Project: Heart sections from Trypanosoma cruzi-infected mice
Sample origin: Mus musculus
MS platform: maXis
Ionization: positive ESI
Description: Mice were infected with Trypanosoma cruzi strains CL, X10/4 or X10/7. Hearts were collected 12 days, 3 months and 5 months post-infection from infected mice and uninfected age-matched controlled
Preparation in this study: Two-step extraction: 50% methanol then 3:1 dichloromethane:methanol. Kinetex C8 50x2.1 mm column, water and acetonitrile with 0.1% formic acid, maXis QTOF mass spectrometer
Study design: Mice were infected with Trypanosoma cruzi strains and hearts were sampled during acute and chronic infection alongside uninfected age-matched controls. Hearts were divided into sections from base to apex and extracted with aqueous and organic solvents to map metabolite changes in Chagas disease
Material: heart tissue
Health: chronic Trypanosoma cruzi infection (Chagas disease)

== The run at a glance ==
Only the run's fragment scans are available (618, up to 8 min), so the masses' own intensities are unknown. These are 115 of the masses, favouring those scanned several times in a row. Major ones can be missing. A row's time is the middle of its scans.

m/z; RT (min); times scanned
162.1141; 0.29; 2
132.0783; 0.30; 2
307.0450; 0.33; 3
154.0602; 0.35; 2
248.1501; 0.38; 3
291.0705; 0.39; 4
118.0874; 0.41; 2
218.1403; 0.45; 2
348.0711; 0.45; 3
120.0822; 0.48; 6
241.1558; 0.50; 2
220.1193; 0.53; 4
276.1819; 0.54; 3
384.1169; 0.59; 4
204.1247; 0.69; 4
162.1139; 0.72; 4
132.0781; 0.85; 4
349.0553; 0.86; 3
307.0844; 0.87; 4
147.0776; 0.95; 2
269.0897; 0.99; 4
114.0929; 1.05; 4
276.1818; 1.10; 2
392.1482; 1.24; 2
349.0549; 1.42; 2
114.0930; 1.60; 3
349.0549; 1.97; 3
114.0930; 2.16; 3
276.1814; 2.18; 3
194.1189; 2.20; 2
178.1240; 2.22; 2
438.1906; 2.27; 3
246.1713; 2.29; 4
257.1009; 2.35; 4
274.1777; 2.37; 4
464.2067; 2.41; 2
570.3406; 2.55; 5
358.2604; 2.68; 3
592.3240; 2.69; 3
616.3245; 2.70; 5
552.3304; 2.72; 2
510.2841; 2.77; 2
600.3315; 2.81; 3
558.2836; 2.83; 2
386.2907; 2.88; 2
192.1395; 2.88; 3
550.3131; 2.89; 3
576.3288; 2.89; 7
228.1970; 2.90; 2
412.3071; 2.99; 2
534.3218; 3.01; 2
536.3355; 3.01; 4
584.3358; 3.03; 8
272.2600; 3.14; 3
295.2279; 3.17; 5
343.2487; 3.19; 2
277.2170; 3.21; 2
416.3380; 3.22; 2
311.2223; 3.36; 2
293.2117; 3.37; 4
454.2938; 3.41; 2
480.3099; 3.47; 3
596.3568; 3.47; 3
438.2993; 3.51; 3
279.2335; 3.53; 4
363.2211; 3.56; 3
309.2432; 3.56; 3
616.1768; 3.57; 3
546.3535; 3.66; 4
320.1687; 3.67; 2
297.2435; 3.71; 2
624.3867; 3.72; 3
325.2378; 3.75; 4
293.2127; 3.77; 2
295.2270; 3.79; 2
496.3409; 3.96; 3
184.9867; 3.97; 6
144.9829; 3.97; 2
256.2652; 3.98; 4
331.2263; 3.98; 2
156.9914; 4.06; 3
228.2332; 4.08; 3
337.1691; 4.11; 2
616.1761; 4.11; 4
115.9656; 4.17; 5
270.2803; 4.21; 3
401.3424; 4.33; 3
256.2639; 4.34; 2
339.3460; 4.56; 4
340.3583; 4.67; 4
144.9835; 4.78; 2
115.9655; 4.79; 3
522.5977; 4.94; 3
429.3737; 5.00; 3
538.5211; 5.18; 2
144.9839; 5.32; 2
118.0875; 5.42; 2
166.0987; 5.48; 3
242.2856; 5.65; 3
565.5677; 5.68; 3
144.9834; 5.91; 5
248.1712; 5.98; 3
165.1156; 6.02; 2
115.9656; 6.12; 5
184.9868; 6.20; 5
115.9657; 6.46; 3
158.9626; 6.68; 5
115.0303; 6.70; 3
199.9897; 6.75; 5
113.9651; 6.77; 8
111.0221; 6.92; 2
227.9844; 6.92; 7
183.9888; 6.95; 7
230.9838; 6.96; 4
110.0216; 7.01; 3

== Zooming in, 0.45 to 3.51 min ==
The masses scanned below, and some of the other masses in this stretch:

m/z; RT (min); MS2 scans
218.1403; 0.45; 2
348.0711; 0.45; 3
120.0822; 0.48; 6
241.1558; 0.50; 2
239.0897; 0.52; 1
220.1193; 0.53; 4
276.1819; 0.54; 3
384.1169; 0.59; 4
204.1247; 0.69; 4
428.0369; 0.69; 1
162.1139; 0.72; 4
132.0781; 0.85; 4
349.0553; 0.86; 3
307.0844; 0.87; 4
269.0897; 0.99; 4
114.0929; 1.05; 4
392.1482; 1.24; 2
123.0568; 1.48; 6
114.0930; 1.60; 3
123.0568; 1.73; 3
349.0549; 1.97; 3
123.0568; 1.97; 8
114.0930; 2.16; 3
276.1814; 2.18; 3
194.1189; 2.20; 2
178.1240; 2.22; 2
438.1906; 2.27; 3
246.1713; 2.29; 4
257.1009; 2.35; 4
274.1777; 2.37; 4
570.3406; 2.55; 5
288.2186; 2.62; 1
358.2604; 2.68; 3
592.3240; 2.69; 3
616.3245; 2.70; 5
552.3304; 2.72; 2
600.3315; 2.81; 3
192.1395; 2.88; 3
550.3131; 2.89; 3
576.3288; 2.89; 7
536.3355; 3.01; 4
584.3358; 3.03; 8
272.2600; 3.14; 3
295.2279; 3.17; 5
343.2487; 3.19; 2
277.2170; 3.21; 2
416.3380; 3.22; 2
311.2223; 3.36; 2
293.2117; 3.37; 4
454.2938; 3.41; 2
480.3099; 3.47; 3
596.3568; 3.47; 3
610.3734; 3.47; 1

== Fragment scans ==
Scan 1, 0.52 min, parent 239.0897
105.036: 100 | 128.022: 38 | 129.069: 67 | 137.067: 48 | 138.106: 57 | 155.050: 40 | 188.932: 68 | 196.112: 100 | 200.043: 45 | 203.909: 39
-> Best ion formula, uncertain: C10H16NaO5+. Another ion of the same compound would help confirm this. Much of the strong signal is not assigned to this ion.

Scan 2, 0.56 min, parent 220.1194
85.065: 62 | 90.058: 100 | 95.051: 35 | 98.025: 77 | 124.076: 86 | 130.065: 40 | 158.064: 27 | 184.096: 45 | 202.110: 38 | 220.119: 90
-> Composition C9H18NO5+; not identified further.

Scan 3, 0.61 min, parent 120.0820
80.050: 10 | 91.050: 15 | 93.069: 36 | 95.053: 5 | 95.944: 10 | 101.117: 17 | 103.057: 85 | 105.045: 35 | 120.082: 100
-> Best ion formula, uncertain: C8H10N+. This scan alone may not settle the call.

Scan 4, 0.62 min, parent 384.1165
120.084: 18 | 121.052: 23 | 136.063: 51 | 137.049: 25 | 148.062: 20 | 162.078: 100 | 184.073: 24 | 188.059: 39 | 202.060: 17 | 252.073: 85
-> [M+H]+ of C14H17N5O8, probably S-N6-succinyladenosine, O=C(O)CC(Nc1ncnc2c1ncn2C1OC(CO)C(O)C1O)C(=O)O.
Fragment ions:
- 252.073 C9H10N5O4+ (piece *n1cnc2c(NC(CC(=O)O)C(=O)O)ncnc21)
- 202.060 C10H8N3O2+
- 188.059 C10H8N2O2+•
- 162.078 C7H8N5+
- 148.062 C6H6N5+
- 121.052 C5H5N4+
Ranked candidates for C14H17N5O8 [M+H]+:
- S-N6-succinyladenosine, O=C(O)CC(Nc1ncnc2c1ncn2C1OC(CO)C(O)C1O)C(=O)O: 87%
- other: 13%

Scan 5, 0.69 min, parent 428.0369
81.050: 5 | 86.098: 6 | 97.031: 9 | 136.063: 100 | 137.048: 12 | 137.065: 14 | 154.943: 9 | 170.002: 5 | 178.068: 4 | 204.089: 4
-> C10H16N5O10P2+; most likely C10H15N5O10P2 as [M+H]+. No structure assigned.
Fragment ions:
- 86.098 C5H12N+
Ranked candidates for C10H15N5O10P2 [M+H]+:
- Adenosine 5'-diphosphate, Nc1ncnc2c1ncn2C1OC(COP(=O)(O)OP(=O)(O)O)C(O)C1O: 25%
- Adenosine 3',5'-diphosphate, Nc1ncnc2c1ncn2C1OC(COP(=O)(O)O)C(OP(=O)(O)O)C1O: 13%
- adenosine-2'-5'-diphosphate, Nc1ncnc2c1ncn2C1OC(COP(=O)(O)O)C(O)C1OP(=O)(O)O: 6%
- Nc1ncnc2c1ncn2C1OC(COP(=O)(O)O)C(O)(P(=O)(O)O)C1O: 4%
- Nc1ncnc2c1ncn2C1(P(=O)(O)OP(=O)(O)O)OC(CO)C(O)C1O: 3%
- other: 49%

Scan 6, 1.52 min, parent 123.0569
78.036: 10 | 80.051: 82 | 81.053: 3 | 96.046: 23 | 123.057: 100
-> Losses from the precursor: HCN to 96.046, HNCO to 80.051, CH3NO to 78.036. No formula scored well. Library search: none.

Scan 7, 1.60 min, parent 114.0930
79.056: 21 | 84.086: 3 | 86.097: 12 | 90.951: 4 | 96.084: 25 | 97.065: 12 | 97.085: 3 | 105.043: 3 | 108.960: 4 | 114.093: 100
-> Losses from the precursor: CO to 86.097, H2O + NH3 to 79.056. Fragments with one fitting formula: 86.097 C5H12N+. No formula scored well. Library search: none.

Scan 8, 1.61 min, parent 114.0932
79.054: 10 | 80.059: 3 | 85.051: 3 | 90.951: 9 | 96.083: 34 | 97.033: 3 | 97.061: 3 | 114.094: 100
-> Losses from the precursor: H2O to 96.083. No formula scored well. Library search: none.

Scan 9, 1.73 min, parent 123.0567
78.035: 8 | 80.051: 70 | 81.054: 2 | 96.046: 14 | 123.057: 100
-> Best ion formula, uncertain: C4H12O2P+. May be an in-source fragment.

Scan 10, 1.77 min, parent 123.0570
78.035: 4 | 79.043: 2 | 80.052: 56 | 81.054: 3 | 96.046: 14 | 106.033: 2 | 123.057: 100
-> Best ion formula, uncertain: C4H12O2P+. May be an in-source fragment.

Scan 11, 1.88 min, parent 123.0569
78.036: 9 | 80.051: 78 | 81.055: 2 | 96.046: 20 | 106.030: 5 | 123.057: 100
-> Losses from the precursor: HCN to 96.046, HNCO to 80.051, CH3NO to 78.036. No formula scored well. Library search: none.

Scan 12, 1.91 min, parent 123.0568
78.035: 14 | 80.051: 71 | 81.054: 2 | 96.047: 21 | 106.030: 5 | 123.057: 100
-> Losses from the precursor: HCN to 96.047, HNCO to 80.051, CH3NO to 78.035. No formula scored well. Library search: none.

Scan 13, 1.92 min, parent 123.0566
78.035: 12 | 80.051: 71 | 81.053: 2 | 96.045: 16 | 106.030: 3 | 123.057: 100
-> Best ion formula, uncertain: C6H7N2O+. This scan alone may not settle the call.

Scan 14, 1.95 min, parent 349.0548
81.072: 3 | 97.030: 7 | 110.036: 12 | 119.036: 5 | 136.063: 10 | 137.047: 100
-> [M+H]+ of C10H13N4O8P, probably Inosine-5'-monophosphate, O=c1nc[nH]c2c1ncn2C1OC(COP(=O)(O)O)C(O)C1O.
Ranked candidates for C10H13N4O8P [M+H]+:
- Inosine-5'-monophosphate, O=c1nc[nH]c2c1ncn2C1OC(COP(=O)(O)O)C(O)C1O: 82%
- other: 18%

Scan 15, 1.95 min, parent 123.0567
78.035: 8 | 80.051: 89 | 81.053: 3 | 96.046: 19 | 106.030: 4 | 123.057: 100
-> Losses from the precursor: HCN to 96.046, HNCO to 80.051. Fragments with one fitting formula: 78.035 C5H4N+. No formula scored well. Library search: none.

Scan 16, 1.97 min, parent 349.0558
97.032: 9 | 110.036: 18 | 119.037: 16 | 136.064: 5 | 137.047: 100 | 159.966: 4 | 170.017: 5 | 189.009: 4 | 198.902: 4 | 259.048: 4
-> C10H14N4O8P+; most likely C10H13N4O8P as [M+H]+. No structure assigned. This scan alone may not settle the call.
Fragment ions:
- 259.048 C9H12N2O5P+ (CH2N2O3 lost)
Ranked candidates for C10H13N4O8P [M+H]+:
- Inosine-5'-monophosphate, O=c1nc[nH]c2c1ncn2C1OC(COP(=O)(O)O)C(O)C1O: 32%
- inosine 3'-monophosphate, O=P(O)(O)OC1C(CO)OC(n2cnc3c(O)ncnc32)C1O: 8%
- Inosine 2'-phosphate, O=c1nc[nH]c2c1ncn2C1OC(CO)C(O)C1OP(=O)(O)O: 6%
- other: 54%

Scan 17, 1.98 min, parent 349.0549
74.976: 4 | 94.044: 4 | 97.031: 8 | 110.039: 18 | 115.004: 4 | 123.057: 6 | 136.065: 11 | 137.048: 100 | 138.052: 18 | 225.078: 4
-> C10H14N4O8P+; most likely C10H13N4O8P as [M+H]+. No structure assigned.
Ranked candidates for C10H13N4O8P [M+H]+:
- Inosine-5'-monophosphate, O=c1nc[nH]c2c1ncn2C1OC(COP(=O)(O)O)C(O)C1O: 36%
- inosine 3'-monophosphate, O=P(O)(O)OC1C(CO)OC(n2cnc3c(O)ncnc32)C1O: 9%
- Inosine 2'-phosphate, O=c1nc[nH]c2c1ncn2C1OC(CO)C(O)C1OP(=O)(O)O: 6%
- other: 49%

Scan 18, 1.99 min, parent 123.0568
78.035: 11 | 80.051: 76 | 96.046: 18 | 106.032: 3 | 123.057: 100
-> Losses from the precursor: HCN to 96.046, HNCO to 80.051, CH3NO to 78.035. Fragments with one fitting formula: 78.035 C5H4N+. No formula scored well. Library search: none.

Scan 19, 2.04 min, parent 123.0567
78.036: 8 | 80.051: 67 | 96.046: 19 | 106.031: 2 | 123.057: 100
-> Losses from the precursor: HCN to 96.046, HNCO to 80.051, CH3NO to 78.036. No formula scored well. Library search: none.

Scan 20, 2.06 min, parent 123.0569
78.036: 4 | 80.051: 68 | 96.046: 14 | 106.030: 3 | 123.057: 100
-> Losses from the precursor: HCN to 96.046, HNCO to 80.051. No formula scored well. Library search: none.

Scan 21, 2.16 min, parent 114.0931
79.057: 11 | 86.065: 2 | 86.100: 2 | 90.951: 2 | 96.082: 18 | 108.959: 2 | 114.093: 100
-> Losses from the precursor: H2O to 96.082, H2O + NH3 to 79.057. No formula scored well. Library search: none.

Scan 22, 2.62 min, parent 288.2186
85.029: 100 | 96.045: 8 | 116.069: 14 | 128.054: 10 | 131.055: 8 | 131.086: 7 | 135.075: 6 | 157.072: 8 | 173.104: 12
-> Composition C15H30NO4+; not identified further.
Fragment ions:
- 131.086 C10H11+
- 96.045 C5H6NO+
- 85.029 C4H5O2+

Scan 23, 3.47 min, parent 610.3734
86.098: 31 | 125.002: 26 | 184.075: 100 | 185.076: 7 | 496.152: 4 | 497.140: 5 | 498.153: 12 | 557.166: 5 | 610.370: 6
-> C29H56NO10P, seen as [M+H]+: PC 21:1;O2.
Fragment ions:
- 610.370 C29H57NO10P+ (precursor)
- 184.075 C12H10NO+

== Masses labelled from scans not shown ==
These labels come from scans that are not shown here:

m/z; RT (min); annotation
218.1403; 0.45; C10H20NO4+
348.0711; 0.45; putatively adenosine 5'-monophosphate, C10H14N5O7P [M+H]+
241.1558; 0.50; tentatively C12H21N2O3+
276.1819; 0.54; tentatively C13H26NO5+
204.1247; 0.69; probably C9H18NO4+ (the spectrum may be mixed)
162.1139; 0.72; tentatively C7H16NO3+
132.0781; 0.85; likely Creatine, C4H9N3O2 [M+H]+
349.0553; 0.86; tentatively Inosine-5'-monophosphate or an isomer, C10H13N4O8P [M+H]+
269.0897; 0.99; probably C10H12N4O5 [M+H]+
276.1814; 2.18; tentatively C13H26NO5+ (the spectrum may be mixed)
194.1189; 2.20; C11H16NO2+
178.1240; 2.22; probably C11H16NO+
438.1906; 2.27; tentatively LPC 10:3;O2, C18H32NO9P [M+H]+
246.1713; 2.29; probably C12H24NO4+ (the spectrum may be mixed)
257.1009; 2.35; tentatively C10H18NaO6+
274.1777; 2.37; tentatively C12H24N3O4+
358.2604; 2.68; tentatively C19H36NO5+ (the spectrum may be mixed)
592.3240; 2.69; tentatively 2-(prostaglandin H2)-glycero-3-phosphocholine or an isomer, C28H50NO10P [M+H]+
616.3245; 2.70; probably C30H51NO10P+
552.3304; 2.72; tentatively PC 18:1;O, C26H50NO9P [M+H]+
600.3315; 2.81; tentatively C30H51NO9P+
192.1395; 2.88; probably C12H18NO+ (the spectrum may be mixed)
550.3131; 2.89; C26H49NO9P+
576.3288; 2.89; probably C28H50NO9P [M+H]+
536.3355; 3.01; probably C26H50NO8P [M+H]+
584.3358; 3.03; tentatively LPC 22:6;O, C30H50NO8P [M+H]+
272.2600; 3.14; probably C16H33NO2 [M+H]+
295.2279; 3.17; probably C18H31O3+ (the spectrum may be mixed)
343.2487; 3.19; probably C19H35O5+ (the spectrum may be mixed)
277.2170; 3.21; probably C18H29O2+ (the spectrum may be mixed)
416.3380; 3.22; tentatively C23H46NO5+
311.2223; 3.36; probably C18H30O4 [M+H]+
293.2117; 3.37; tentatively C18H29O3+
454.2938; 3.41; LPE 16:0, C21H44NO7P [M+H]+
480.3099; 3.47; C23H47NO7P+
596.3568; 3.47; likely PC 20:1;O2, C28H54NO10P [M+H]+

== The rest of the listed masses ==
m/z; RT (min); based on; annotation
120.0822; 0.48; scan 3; tentatively C8H10N+
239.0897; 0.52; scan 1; tentatively C10H16NaO5+ (the spectrum may be mixed)
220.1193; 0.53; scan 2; probably C9H18NO5+
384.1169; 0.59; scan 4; likely S-N6-succinyladenosine, C14H17N5O8 [M+H]+
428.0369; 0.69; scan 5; probably C10H15N5O10P2 [M+H]+
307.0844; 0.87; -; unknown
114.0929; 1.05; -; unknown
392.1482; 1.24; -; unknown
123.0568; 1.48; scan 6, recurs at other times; unknown (perhaps background, or a peak's tail)
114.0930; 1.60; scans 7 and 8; unknown
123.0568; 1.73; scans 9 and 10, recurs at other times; tentatively C4H12O2P+ (perhaps background, or a peak's tail)
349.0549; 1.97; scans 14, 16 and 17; likely Inosine-5'-monophosphate, C10H13N4O8P [M+H]+
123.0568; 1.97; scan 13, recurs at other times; tentatively C6H7N2O+ (perhaps background, or a peak's tail)
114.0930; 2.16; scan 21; unknown
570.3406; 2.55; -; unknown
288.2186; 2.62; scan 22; C15H30NO4+
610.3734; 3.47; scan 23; putatively PC 21:1;O2, C29H56NO10P [M+H]+